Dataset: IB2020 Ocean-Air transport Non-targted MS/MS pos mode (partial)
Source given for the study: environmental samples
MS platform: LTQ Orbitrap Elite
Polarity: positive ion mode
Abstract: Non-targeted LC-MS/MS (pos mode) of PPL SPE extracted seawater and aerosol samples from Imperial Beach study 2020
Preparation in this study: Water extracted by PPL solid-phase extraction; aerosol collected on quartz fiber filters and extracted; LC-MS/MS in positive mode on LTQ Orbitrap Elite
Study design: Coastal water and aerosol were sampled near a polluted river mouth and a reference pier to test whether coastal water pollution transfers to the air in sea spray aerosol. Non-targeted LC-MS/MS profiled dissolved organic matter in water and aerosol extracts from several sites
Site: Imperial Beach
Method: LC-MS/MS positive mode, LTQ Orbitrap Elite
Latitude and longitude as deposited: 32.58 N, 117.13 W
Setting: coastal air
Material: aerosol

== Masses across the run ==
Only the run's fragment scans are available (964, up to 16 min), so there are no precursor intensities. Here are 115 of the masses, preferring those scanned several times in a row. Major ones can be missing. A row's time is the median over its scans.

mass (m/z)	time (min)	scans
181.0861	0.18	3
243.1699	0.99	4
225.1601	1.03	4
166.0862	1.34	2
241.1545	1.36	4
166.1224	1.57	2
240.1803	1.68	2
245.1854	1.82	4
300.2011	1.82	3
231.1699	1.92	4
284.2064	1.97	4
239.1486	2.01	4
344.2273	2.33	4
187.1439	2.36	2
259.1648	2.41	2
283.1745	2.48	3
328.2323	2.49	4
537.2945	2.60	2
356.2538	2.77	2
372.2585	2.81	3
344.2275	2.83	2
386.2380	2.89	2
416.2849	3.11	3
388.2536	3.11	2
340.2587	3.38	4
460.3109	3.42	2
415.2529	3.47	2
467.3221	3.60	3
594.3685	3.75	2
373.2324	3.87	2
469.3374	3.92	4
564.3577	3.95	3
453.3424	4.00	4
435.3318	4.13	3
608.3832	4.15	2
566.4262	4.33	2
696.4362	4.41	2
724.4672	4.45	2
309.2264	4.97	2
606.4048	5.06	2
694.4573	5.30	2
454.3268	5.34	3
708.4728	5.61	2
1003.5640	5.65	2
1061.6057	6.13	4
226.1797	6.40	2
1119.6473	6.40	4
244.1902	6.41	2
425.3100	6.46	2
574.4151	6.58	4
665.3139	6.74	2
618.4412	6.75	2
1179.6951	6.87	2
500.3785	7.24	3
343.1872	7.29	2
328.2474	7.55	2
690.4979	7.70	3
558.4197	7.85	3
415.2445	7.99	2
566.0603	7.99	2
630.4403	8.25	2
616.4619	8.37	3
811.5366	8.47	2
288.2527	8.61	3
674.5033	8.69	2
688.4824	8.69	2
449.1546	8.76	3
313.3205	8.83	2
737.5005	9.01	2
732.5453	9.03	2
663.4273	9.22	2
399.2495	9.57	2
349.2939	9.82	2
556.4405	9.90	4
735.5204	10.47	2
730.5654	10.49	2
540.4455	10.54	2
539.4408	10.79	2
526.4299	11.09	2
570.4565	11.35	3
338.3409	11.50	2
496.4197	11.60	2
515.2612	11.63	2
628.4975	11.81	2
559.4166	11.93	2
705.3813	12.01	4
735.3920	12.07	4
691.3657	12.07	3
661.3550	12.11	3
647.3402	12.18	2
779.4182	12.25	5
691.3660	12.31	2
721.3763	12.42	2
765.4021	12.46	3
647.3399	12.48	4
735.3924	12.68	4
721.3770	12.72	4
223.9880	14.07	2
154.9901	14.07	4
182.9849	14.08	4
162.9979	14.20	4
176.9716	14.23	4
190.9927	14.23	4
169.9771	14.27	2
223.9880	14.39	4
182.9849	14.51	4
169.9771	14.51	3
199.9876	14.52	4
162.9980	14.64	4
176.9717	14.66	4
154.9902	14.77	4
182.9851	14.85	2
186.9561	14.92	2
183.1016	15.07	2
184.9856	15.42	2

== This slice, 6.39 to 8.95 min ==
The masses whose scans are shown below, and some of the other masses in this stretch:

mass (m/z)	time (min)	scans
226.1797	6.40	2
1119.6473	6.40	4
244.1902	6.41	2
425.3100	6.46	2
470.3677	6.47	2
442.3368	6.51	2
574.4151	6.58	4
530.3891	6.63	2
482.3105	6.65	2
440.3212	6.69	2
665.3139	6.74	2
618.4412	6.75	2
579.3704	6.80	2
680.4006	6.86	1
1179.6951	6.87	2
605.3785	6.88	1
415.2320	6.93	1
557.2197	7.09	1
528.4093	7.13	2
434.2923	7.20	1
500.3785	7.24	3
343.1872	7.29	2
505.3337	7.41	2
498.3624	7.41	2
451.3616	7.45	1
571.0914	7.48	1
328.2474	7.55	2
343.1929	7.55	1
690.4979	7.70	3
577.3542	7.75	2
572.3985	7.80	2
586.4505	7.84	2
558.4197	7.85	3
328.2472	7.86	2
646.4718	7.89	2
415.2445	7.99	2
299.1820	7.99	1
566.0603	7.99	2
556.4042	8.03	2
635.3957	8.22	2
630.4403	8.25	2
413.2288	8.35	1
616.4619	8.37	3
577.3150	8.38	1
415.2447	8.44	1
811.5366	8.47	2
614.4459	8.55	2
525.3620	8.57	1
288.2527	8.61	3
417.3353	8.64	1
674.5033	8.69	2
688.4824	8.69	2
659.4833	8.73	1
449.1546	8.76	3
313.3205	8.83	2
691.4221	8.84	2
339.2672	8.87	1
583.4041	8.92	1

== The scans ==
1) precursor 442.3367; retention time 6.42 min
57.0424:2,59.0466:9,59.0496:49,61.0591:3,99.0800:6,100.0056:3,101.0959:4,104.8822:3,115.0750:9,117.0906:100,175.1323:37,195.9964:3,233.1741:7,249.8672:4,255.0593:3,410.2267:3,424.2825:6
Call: [M+NH4]+ of C21H44O8; best candidate, uncertain: PPG (7), CC(O)COC(C)COC(C)COC(C)COC(C)COC(C)COC(C)CO. Estimated probability 0.50. Class: Organooxygen compounds.
Peaks:
59.0496 C3H7O+
99.0800 C6H11O+
115.0750 C6H11O2+
117.0906 C6H13O2+
175.1323 C9H19O3+
233.1741 C12H25O4+
Chance of each structure for C21H44O8 [M+NH4]+:
PPG (7), CC(O)COC(C)COC(C)COC(C)COC(C)COC(C)COC(C)CO: 0.50
CC(O)COCC(C)OCC(C)OCC(C)OCC(C)OCC(C)OCC(C)O: 0.06
not listed: 0.44

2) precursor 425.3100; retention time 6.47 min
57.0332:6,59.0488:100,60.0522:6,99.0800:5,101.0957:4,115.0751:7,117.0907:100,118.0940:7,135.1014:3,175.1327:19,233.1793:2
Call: Elutes with scan 1, and together they fit one molecule, C21H44O8, as [M+NH4]+ there and [M+H]+ here. PPG (7), C21H44O8, [M+H]+, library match (level 2). SMILES CC(O)COC(C)COC(C)COC(C)COC(C)COC(C)COC(C)CO.
Peaks:
57.0332 C3H5O+
59.0488 C3H7O+
99.0800 C6H11O+
101.0957 C6H13O+
117.0907 C6H13O2+
175.1327 C9H19O3+

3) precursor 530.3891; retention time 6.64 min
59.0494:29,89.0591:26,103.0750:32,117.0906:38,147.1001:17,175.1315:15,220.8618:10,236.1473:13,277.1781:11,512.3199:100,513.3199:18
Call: Likely formula C25H52O10 ([M+NH4]+, ion C25H56NO10+). This scan alone may not settle the call. Estimated probability 0.85.
Peaks:
59.0494 C3H7O+
89.0591 C4H9O2+
103.0750 C5H11O2+
117.0906 C6H13O2+
147.1001 C7H15O3+
175.1315 C9H19O3+
277.1781 C17H25O3+

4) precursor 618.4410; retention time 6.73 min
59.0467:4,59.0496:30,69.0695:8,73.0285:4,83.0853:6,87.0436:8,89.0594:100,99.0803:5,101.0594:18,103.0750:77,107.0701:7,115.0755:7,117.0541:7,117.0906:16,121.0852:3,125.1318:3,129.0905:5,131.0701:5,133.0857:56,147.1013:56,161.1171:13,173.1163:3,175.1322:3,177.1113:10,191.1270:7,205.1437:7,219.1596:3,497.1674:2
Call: Likely formula C29H60O12 ([M+NH4]+, ion C29H64NO12+). Estimated probability 0.79. Class: Organooxygen compounds.
Peaks:
59.0496 C3H7O+
69.0695 C5H9+
83.0853 C6H11+
87.0436 C4H7O2+
89.0594 C4H9O2+
99.0803 C6H11O+
101.0594 C5H9O2+
103.0750 C5H11O2+
107.0701 C4H11O3+
115.0755 C6H11O2+
117.0541 C5H9O3+
117.0906 C6H13O2+
129.0905 C7H13O2+
131.0701 C6H11O3+
133.0857 C6H13O3+
147.1013 C7H15O3+
161.1171 C8H17O3+
177.1113 C8H17O4+
191.1270 C9H19O4+
205.1437 C10H21O4+

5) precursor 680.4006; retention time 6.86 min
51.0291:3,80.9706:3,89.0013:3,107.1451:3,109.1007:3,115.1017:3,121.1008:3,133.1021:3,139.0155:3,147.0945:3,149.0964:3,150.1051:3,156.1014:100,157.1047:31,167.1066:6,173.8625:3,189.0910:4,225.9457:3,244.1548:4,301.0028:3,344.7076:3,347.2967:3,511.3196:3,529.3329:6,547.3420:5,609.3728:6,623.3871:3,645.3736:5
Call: Fragments with one fitting formula: 167.1066 C10H15O2+, 156.1014 C8H14NO2+.

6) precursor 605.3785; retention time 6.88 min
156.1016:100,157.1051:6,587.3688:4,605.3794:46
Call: Best ion formula, uncertain: C33H53N2O8+. Estimated probability 0.56.
Peaks:
156.1016 C8H14NO2+
587.3688 C33H51N2O7+ (H2O lost)
605.3794 C33H53N2O8+ precursor

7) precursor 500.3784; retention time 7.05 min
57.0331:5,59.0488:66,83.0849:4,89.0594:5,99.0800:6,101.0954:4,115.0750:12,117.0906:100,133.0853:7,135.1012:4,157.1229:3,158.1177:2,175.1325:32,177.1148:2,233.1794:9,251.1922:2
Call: [M+NH4]+ of C24H50O9, probably PPG (8), CC(O)COC(C)COC(C)COC(C)COC(C)COC(C)COC(C)COC(C)CO. Estimated probability 0.71.
Peaks:
57.0331 C3H5O+
59.0488 C3H7O+
89.0594 C4H9O2+ from *COC(C)CO
99.0800 C6H11O+
101.0954 C6H13O+
115.0750 C6H11O2+
117.0906 C6H13O2+
133.0853 C6H13O3+
135.1012 C6H15O3+
175.1325 C9H19O3+
Chance of each structure for C24H50O9 [M+NH4]+:
PPG (8), CC(O)COC(C)COC(C)COC(C)COC(C)COC(C)COC(C)COC(C)CO: 0.71
CC(O)COC(C)COC(C)COC(C)COCC(C)OCC(C)OCC(C)OCC(C)O: 0.06
not listed: 0.23

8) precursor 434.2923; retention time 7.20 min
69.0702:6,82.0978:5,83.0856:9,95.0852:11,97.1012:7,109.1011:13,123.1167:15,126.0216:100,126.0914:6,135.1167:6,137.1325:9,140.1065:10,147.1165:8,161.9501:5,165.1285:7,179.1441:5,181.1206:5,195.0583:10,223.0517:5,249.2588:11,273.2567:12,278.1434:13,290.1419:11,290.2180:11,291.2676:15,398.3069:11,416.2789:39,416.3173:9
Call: Fragments with one fitting formula: 147.1165 C11H15+, 140.1065 C8H14NO+, 137.1325 C10H17+, 135.1167 C10H15+, 123.1167 C9H15+, 109.1011 C8H13+, 97.1012 C7H13+, 95.0852 C7H11+, 83.0856 C6H11+.

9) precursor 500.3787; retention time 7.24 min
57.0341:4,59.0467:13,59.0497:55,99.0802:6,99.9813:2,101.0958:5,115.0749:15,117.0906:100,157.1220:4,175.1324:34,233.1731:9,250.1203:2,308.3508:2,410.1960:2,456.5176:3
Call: [M+NH4]+ of C24H50O9, probably PPG (8), CC(O)COC(C)COC(C)COC(C)COC(C)COC(C)COC(C)COC(C)CO. Estimated probability 0.85. Class: Organooxygen compounds.
Peaks:
59.0497 C3H7O+
99.0802 C6H11O+
101.0958 C6H13O+
115.0749 C6H11O2+
117.0906 C6H13O2+
157.1220 C9H17O2+
175.1324 C9H19O3+
233.1731 C12H25O4+
Chance of each structure for C24H50O9 [M+NH4]+:
PPG (8), CC(O)COC(C)COC(C)COC(C)COC(C)COC(C)COC(C)COC(C)CO: 0.85
not listed: 0.15

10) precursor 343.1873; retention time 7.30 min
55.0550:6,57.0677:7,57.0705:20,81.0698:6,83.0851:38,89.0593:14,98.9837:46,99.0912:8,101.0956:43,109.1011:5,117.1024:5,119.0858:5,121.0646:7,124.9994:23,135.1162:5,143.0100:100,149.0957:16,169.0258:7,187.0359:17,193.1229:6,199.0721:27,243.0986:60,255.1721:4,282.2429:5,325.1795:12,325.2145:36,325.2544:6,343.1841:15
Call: [M+H]+ of C14H31O7P; best candidate, uncertain: bis(2-butoxyethyl) 2-hydroxyethyl phosphate, CCCCOCCOP(=O)(OCCO)OCCOCCCC. Estimated probability 0.59. Class: Organic phosphoric acids and derivatives.
Peaks:
55.0550 C4H7+
57.0705 C4H9+
81.0698 C6H9+
83.0851 C6H11+
89.0593 C4H9O2+
98.9837 H4O4P+
101.0956 C6H13O+
109.1011 C8H13+
119.0858 C9H11+
121.0646 C8H9O+
124.9994 C2H6O4P+
135.1162 C10H15+
143.0100 C2H8O5P+
149.0957 C10H13O+
169.0258 C4H10O5P+
187.0359 C4H12O6P+
199.0721 C6H16O5P+
243.0986 C8H20O6P+
255.1721 C11H28O4P+ (C3H4O3 lost)
343.1841 C14H32O7P+ precursor
Chance of each structure for C14H31O7P [M+H]+:
bis(2-butoxyethyl) 2-hydroxyethyl phosphate, CCCCOCCOP(=O)(OCCO)OCCOCCCC: 0.59
CCCCOCCOCCOP(=O)(O)OCCOCCCC (in silico): 0.05
not listed: 0.36

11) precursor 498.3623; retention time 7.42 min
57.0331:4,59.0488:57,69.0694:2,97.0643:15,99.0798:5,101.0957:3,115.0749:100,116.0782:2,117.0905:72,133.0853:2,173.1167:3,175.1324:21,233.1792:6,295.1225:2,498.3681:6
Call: Likely formula C24H48O9 ([M+NH4]+, ion C24H52NO9+). Estimated probability 0.87. Class: Organooxygen compounds.
Peaks:
57.0331 C3H5O+
59.0488 C3H7O+
97.0643 C6H9O+
99.0798 C6H11O+
115.0749 C6H11O2+
117.0905 C6H13O2+
175.1324 C9H19O3+

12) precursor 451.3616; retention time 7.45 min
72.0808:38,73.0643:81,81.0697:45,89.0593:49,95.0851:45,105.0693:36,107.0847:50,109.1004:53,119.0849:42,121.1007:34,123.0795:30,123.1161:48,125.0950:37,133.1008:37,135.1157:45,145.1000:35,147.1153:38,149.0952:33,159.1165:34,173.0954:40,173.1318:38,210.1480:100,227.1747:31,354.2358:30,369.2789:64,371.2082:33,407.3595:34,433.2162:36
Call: Fragments with one fitting formula: 173.1318 C13H17+, 159.1165 C12H15+, 149.0952 C10H13O+, 133.1008 C10H13+, 123.1161 C9H15+, 121.1007 C9H13+, 119.0849 C9H11+, 109.1004 C8H13+, 107.0847 C8H11+, 105.0693 C8H9+, 95.0851 C7H11+, 89.0593 C4H9O2+, 81.0697 C6H9+, 73.0643 C4H9O+, 72.0808 C4H10N+.

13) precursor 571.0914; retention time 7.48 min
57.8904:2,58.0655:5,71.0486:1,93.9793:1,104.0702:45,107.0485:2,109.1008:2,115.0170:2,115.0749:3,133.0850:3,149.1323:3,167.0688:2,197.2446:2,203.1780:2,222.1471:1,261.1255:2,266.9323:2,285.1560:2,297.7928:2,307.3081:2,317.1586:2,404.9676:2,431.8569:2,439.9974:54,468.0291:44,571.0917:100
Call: Fragments with one fitting formula: 149.1323 C11H17+, 115.0749 C6H11O2+, 104.0702 C4H10NO2+.

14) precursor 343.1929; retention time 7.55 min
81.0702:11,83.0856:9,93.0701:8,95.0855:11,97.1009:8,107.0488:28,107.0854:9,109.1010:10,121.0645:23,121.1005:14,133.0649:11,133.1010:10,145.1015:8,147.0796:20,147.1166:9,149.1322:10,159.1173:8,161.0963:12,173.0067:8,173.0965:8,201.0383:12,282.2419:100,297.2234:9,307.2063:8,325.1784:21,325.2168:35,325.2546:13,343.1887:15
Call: Fragments with one fitting formula: 149.1322 C11H17+, 147.1166 C11H15+, 133.1010 C10H13+, 121.1005 C9H13+, 121.0645 C8H9O+, 109.1010 C8H13+, 107.0854 C8H11+, 107.0488 C7H7O+, 97.1009 C7H13+, 95.0855 C7H11+, 83.0856 C6H11+.

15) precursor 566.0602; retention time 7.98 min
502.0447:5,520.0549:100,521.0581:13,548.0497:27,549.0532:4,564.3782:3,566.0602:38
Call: Mass differences fit H2O to 548.0497, CH2O2 to 520.0549.

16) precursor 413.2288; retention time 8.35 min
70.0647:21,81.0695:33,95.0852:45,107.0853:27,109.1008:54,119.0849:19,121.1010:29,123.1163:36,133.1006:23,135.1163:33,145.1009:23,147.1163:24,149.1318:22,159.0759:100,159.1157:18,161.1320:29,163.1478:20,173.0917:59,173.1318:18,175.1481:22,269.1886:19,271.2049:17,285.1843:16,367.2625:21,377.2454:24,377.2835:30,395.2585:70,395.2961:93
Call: Fragments with one fitting formula: 173.1318 C13H17+, 173.0917 C7H13N2O3+, 163.1478 C12H19+, 161.1320 C12H17+, 159.0759 C6H11N2O3+, 149.1318 C11H17+, 147.1163 C11H15+, 145.1009 C11H13+, 135.1163 C10H15+, 133.1006 C10H13+, 123.1163 C9H15+, 121.1010 C9H13+, 119.0849 C9H11+, 109.1008 C8H13+, 107.0853 C8H11+, 95.0852 C7H11+, 81.0695 C6H9+, 70.0647 C4H8N+.

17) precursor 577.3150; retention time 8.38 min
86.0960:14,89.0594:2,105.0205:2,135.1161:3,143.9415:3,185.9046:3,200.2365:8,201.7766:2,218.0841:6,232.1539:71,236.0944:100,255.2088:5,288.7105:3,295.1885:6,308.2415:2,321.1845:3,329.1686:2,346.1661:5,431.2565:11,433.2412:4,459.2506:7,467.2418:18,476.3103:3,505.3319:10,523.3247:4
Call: Mass differences fit C6H10O4 to 431.2565. Fragments with one fitting formula: 86.0960 C5H12N+.

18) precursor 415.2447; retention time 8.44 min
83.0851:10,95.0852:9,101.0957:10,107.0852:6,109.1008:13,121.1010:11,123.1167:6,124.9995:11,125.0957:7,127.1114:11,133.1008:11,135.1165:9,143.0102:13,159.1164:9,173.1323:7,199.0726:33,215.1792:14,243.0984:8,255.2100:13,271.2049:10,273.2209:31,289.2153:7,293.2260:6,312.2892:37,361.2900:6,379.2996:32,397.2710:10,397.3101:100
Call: Best ion formula, uncertain: C18H40O8P+. This ion alone may not settle the call.

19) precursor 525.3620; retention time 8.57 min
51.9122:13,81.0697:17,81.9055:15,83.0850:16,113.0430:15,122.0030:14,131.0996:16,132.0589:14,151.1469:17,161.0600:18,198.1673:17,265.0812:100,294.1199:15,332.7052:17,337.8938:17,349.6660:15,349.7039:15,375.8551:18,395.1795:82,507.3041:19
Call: Best ion formula, uncertain: C26H53O10+. This ion alone may not settle the call.

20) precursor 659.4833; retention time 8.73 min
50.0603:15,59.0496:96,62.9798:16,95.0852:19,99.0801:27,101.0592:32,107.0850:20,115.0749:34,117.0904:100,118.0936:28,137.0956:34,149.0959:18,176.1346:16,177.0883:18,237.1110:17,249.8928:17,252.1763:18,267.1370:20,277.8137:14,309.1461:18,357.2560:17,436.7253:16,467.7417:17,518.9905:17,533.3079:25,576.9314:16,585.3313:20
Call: Fragments with one fitting formula: 149.0959 C10H13O+, 137.0956 C9H13O+, 117.0904 C6H13O2+, 115.0749 C6H11O2+, 107.0850 C8H11+, 101.0592 C5H9O2+, 99.0801 C6H11O+, 95.0852 C7H11+.

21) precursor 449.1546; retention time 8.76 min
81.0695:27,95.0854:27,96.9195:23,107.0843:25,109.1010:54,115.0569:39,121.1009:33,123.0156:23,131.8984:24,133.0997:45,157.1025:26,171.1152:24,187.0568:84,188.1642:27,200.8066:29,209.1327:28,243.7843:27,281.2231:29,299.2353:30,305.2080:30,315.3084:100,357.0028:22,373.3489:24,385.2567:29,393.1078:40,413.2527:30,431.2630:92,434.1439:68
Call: Fragments with one fitting formula: 121.1009 C9H13+, 109.1010 C8H13+, 95.0854 C7H11+, 81.0695 C6H9+.

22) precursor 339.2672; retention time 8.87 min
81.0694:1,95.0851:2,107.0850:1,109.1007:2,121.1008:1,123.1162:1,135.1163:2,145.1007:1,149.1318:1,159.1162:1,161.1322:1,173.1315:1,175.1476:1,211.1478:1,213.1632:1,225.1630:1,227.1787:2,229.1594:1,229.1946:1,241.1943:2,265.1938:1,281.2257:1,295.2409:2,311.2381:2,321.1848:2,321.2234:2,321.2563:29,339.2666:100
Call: Best ion formula, uncertain: C24H35O+. Estimated probability 0.83.
Peaks:
95.0851 C7H11+
109.1007 C8H13+
123.1162 C9H15+
135.1163 C10H15+
149.1318 C11H17+
159.1162 C12H15+
211.1478 C16H19+
227.1787 C17H23+
229.1946 C17H25+
241.1943 C18H25+ (C6H10O lost)
265.1938 C20H25+ (C4H10O lost)
295.2409 C22H31+ (C2H4O lost)
321.2563 C24H33+ (H2O lost)
339.2666 C24H35O+ precursor

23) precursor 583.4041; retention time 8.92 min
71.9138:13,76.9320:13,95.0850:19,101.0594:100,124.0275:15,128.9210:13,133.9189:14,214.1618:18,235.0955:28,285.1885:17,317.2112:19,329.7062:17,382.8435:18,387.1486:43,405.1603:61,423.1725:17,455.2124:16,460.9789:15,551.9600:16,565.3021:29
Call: Best ion formula, uncertain: C29H59O11+. This ion alone may not settle the call.

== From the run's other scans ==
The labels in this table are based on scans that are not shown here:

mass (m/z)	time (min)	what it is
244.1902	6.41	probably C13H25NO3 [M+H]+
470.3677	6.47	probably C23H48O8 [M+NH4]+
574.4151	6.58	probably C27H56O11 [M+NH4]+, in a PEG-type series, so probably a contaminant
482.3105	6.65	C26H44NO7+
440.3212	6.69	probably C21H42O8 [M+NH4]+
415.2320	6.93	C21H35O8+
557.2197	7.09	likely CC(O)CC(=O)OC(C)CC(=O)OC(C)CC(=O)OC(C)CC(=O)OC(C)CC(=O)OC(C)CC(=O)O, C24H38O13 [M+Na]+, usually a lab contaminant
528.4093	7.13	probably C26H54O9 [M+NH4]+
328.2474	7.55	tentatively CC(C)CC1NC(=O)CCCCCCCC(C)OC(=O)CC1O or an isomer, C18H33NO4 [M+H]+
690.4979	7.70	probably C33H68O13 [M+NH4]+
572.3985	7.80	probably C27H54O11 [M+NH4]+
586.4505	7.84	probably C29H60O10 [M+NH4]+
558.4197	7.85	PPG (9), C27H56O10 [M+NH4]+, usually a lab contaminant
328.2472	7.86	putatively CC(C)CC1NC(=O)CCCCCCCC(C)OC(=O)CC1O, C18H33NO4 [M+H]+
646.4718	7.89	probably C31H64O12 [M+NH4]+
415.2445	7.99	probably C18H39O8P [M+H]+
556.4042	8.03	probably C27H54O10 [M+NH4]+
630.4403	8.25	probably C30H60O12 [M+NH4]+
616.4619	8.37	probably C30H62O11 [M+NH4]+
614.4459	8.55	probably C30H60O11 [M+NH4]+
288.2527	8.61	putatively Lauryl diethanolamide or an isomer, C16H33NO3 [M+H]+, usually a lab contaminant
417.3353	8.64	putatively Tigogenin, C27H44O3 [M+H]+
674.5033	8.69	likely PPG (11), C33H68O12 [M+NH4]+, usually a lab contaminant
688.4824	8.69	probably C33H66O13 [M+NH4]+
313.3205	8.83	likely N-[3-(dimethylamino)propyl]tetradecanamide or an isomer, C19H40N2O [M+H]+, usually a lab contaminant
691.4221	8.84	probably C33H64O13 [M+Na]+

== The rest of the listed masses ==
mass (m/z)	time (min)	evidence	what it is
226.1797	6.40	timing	probably [M+H-H2O]+ of the molecule that gives 244.1902 (C13H25NO3)
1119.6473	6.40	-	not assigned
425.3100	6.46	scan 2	putatively PPG (7), C21H44O8 [M+H]+, usually a lab contaminant
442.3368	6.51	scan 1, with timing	probably [M+NH4]+ of the molecule that gives 425.3100 (putatively PPG (7)), usually a lab contaminant
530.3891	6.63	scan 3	probably C25H52O10 [M+NH4]+, in a PEG-type series, so probably a contaminant
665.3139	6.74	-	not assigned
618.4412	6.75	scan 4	probably C29H60O12 [M+NH4]+, in a PEG-type series, so probably a contaminant
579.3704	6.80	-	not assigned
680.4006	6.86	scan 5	not assigned
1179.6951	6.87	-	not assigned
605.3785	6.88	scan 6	tentatively C33H53N2O8+
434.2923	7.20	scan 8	not assigned
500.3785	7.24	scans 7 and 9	likely PPG (8), C24H50O9 [M+NH4]+, usually a lab contaminant
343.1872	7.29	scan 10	tentatively bis(2-butoxyethyl) 2-hydroxyethyl phosphate, C14H31O7P [M+H]+, usually a lab contaminant
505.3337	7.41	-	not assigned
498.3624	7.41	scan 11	probably C24H48O9 [M+NH4]+
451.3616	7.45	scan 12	not assigned
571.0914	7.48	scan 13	not assigned
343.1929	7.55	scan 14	not assigned
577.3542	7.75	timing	probably [M+Na]+ of the molecule that gives 572.3985 (C27H54O11)
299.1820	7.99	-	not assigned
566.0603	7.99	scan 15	not assigned
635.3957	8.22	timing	probably [M+Na]+ of the molecule that gives 630.4403 (C30H60O12)
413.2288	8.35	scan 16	not assigned
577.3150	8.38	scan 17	not assigned
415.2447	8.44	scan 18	tentatively C18H40O8P+
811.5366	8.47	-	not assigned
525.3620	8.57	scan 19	tentatively C26H53O10+
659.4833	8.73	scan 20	not assigned
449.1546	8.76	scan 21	not assigned
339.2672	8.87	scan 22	tentatively C24H35O+
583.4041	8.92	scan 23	tentatively C29H59O11+

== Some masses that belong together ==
- At 6.41 min, 2 masses probably come from one molecule, C13H25NO3: 244.1902 [M+H]+ and 226.1797 [M+H-H2O]+.
- At 6.46 min, 2 masses probably come from one molecule, putatively PPG (7) (C21H44O8), usually a lab contaminant: 425.3100 [M+H]+ and 442.3368 [M+NH4]+.
- At 7.80 min, 2 masses probably come from one molecule, C27H54O11: 572.3985 [M+NH4]+ and 577.3542 [M+Na]+.
- At 8.25 min, 2 masses probably come from one molecule, C30H60O12: 630.4403 [M+NH4]+ and 635.3957 [M+Na]+.